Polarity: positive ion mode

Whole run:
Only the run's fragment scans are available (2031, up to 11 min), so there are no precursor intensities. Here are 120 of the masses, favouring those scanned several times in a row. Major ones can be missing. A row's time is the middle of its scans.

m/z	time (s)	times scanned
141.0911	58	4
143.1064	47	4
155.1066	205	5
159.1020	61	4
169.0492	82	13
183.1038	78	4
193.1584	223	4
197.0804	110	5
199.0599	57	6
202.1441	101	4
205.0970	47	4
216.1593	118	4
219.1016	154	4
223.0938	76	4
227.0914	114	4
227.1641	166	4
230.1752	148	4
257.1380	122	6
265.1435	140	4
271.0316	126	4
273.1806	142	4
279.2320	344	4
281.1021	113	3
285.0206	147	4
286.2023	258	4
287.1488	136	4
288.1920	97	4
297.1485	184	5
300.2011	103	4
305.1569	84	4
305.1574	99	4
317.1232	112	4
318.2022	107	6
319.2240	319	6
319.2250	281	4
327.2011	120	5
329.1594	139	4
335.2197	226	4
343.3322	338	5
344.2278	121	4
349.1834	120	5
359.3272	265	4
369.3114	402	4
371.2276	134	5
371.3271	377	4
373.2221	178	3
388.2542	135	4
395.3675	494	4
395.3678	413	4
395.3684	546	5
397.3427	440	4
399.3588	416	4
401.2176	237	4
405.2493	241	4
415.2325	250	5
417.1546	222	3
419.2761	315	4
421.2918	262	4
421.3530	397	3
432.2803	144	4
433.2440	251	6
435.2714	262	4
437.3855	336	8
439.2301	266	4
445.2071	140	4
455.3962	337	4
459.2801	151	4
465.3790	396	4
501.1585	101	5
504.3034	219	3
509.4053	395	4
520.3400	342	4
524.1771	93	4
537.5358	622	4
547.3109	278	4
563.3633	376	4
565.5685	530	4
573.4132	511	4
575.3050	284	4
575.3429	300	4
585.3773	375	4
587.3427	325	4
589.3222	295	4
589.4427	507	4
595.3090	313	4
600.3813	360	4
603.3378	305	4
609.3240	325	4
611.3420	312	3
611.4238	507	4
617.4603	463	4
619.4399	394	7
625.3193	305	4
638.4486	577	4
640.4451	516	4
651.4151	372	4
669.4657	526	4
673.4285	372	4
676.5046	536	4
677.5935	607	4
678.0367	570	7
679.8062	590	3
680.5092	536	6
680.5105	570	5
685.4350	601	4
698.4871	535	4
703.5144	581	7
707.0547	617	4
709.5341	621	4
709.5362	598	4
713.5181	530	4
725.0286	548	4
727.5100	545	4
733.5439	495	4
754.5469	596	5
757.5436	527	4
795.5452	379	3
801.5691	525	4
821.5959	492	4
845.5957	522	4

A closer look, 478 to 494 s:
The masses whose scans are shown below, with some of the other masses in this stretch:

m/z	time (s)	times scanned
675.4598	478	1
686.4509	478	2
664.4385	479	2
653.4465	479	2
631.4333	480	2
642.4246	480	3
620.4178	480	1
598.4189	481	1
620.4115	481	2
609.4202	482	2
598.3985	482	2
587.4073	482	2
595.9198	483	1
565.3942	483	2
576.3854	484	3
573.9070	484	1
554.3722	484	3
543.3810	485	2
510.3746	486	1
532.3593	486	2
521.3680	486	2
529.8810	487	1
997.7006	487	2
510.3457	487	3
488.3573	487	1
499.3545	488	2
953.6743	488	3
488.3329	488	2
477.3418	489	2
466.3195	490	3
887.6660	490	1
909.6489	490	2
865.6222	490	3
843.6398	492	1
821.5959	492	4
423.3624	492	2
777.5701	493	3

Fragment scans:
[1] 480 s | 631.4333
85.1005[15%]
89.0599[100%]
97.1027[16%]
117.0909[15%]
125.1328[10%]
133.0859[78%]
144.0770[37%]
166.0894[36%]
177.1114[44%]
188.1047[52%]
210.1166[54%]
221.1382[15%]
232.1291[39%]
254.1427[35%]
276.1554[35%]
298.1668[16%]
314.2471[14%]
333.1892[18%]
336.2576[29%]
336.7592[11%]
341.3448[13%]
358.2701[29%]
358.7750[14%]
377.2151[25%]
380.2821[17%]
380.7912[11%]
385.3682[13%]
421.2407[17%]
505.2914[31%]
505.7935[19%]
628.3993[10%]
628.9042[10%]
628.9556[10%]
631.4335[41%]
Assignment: Small ions: 133.0859 C6H13O3+, 125.1328 C9H17+, 117.0909 C6H13O2+, 89.0599 C4H9O2+, 85.1005 C6H13+. Often a marker: 133.0859 (polyethylene glycol unit), 89.0599 (polyethylene glycol unit); isomers are possible.

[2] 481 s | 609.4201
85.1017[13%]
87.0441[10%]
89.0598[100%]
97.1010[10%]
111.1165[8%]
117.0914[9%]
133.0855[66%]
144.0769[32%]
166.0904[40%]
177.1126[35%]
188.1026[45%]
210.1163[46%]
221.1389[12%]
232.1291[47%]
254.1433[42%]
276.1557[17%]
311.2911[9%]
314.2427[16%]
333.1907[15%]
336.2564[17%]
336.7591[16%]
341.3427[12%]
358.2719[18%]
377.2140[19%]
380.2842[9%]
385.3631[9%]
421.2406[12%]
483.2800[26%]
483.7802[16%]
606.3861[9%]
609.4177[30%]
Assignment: Small ions: 117.0914 C6H13O2+, 97.1010 C7H13+, 89.0598 C4H9O2+, 87.0441 C4H7O2+, 85.1017 C6H13+. Often a marker: 89.0598 (polyethylene glycol unit); isomers are possible.

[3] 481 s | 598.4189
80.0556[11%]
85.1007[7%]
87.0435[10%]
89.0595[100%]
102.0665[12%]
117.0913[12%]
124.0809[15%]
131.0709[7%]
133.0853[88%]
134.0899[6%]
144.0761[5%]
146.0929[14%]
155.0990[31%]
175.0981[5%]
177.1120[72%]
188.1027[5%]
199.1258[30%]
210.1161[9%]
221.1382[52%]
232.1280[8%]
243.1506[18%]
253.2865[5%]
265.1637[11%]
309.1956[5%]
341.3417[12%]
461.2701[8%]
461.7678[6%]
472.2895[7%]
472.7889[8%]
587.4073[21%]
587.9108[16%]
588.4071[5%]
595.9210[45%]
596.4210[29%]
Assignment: Small ions: 131.0709 C6H11O3+, 117.0913 C6H13O2+, 89.0595 C4H9O2+, 87.0435 C4H7O2+, 85.1007 C6H13+. Often a marker: 89.0595 (polyethylene glycol unit); isomers are possible.

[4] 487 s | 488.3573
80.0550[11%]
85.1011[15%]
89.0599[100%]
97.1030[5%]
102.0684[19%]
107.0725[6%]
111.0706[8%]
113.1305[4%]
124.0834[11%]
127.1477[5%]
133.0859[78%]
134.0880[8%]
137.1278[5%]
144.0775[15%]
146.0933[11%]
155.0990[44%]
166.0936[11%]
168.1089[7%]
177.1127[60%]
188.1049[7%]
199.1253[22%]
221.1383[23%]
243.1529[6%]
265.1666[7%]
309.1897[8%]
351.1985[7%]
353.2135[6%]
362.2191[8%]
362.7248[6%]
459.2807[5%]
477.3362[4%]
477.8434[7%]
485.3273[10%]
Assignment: Small ions: 133.0859 C6H13O3+, 127.1477 C9H19+, 89.0599 C4H9O2+, 85.1011 C6H13+. Often a marker: 133.0859 (polyethylene glycol unit), 89.0599 (polyethylene glycol unit); isomers are possible. Ranked ion formulas (unconfirmed): C26H50NO7+ 0.31.

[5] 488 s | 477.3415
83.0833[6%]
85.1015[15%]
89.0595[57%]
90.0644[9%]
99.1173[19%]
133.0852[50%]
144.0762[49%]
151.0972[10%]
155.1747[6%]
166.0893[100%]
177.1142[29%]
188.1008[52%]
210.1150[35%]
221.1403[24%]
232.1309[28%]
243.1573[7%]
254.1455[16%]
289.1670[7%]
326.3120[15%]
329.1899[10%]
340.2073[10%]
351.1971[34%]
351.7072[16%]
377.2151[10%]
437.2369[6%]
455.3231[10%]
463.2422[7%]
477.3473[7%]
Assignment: Small ions: 144.0762 C5H10N3O2+, 99.1173 C7H15+, 89.0595 C4H9O2+, 85.1015 C6H13+. Often a marker: 89.0595 (polyethylene glycol unit); isomers are possible.

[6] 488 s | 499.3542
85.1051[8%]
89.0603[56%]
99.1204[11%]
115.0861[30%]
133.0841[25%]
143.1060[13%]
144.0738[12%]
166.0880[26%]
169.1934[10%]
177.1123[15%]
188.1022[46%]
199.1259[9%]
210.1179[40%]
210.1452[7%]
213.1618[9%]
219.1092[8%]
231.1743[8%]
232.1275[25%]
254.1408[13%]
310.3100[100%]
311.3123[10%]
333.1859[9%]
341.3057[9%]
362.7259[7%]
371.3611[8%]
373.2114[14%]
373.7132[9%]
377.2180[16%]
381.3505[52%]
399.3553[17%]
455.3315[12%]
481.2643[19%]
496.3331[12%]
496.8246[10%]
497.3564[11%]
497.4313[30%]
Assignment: Small ions: 115.0861 C5H11N2O+, 89.0603 C4H9O2+. Often a marker: 89.0603 (polyethylene glycol unit); isomers are possible.

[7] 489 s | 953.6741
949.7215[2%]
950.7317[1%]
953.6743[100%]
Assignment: Composition C48H98NaO16+; not identified further. Another ion of the same compound would help confirm this.

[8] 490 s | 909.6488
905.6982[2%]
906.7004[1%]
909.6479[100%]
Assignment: Tentative composition C46H94NaO15+. Another ion of the same compound would help confirm this.

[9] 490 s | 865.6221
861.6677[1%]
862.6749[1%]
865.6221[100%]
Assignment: Tentative composition C44H90NaO14+. Another ion of the same compound would help confirm this.

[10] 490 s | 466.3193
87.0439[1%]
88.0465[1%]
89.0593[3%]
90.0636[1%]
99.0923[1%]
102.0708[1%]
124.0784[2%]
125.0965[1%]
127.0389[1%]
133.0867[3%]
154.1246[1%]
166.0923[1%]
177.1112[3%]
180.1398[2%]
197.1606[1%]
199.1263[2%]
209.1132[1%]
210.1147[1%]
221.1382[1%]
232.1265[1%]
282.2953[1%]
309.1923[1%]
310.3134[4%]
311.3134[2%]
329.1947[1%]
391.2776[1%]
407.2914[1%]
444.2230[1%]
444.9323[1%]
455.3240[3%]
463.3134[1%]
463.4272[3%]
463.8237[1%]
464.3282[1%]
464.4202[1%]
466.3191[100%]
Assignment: Small ions: 127.0389 C6H7O3+, 125.0965 C8H13O+, 99.0923 C5H11N2+, 89.0593 C4H9O2+, 87.0439 C4H7O2+. Often a marker: 89.0593 (polyethylene glycol unit); isomers are possible.

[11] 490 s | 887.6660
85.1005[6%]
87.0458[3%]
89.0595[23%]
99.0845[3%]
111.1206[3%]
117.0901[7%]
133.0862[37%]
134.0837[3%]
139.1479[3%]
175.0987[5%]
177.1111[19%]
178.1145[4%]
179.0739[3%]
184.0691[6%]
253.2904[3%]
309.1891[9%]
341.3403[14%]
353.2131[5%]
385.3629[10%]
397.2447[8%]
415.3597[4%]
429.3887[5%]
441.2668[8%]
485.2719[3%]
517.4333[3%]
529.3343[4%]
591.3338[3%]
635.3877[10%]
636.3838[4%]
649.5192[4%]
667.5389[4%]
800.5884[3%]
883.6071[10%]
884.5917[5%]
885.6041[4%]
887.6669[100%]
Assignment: Tentative composition C46H95O15+. Another ion of the same compound would help confirm this. Estimated probability 0.75.

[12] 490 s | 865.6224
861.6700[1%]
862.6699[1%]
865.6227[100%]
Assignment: Tentative composition C44H90NaO14+. Another ion of the same compound would help confirm this.

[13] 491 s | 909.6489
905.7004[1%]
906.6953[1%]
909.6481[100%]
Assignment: Tentative composition C46H94NaO15+. Another ion of the same compound would help confirm this.

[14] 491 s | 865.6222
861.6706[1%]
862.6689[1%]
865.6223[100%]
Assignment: Tentative composition C44H90NaO14+. Another ion of the same compound would help confirm this.

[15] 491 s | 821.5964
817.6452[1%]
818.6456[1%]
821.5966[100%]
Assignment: Tentative composition C42H86NaO13+. Another ion of the same compound would help confirm this.

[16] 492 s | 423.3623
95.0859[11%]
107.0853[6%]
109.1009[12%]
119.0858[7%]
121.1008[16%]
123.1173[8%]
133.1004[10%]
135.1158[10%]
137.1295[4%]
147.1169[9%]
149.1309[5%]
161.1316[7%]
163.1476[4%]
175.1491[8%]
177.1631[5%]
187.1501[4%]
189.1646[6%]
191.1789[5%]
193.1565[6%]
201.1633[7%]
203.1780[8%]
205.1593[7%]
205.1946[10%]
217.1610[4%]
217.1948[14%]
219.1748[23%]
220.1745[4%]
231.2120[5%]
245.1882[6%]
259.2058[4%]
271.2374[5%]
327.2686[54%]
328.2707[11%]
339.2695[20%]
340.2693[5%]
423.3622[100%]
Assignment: Fragment formulas: 339.2695 C24H35O+, 327.2686 C23H35O+, 219.1748 C15H23O+. C30H47O+; most likely C30H46O as [M+H]+. No structure assigned. Estimated probability 0.85.

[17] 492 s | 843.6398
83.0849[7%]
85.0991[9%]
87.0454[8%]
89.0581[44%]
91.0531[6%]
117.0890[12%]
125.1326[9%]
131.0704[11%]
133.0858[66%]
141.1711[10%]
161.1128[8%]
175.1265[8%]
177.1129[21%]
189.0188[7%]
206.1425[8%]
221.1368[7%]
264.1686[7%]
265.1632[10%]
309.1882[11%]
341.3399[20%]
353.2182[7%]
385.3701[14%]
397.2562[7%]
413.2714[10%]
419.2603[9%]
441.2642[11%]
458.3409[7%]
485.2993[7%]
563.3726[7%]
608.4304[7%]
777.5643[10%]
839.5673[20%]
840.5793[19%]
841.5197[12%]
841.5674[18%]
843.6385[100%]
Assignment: Assigned product ions: 341.3399 C22H45O2+, 177.1129 C8H17O4+, 133.0858 C6H13O3+, 131.0704 C6H11O3+. Tentative composition C44H91O14+.

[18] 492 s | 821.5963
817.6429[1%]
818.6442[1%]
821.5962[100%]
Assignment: Tentative composition C42H86NaO13+. Another ion of the same compound would help confirm this.

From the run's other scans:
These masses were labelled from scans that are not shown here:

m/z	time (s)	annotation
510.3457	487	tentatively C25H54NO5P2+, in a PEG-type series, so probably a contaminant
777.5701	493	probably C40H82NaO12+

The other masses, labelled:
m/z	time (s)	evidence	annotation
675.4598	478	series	probably a PEG-type polymer or detergent, one of a series with steps of C2H4O
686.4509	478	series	probably a PEG-type polymer or detergent, one of a series with steps of C2H4O
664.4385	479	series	probably a PEG-type polymer or detergent, one of a series with steps of C2H4O
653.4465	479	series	probably a PEG-type polymer or detergent, one of a series with steps of C2H4O
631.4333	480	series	probably a PEG-type polymer or detergent, one of a series with steps of C2H4O
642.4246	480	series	probably a PEG-type polymer or detergent, one of a series with steps of C2H4O
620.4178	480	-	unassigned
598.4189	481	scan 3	unassigned
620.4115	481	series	probably a PEG-type polymer or detergent, one of a series with steps of C2H4O
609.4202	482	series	probably a PEG-type polymer or detergent, one of a series with steps of C2H4O
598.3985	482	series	probably a PEG-type polymer or detergent, one of a series with steps of C2H4O
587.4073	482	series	probably a PEG-type polymer or detergent, one of a series with steps of C2H4O
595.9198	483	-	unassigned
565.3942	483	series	probably a PEG-type polymer or detergent, one of a series with steps of C2H4O
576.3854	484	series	probably a PEG-type polymer or detergent, one of a series with steps of C2H4O
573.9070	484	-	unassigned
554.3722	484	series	probably a PEG-type polymer or detergent, one of a series with steps of C2H4O
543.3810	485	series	probably a PEG-type polymer or detergent, one of a series with steps of C2H4O
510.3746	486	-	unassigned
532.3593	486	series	probably a PEG-type polymer or detergent, one of a series with steps of C2H4O
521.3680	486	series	probably a PEG-type polymer or detergent, one of a series with steps of C2H4O
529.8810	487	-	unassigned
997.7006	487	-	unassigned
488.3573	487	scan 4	unassigned
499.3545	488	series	probably a PEG-type polymer or detergent, one of a series with steps of C2H4O
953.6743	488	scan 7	probably C48H98NaO16+
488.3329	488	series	probably a PEG-type polymer or detergent, one of a series with steps of C2H4O
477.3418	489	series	probably a PEG-type polymer or detergent, one of a series with steps of C2H4O
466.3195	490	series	probably a PEG-type polymer or detergent, one of a series with steps of C2H4O
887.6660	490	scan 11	tentatively C46H95O15+
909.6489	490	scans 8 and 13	tentatively C46H94NaO15+
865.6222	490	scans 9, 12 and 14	tentatively C44H90NaO14+
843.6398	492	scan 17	tentatively C44H91O14+
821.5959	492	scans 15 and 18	tentatively C42H86NaO13+
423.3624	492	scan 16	probably C30H46O [M+H]+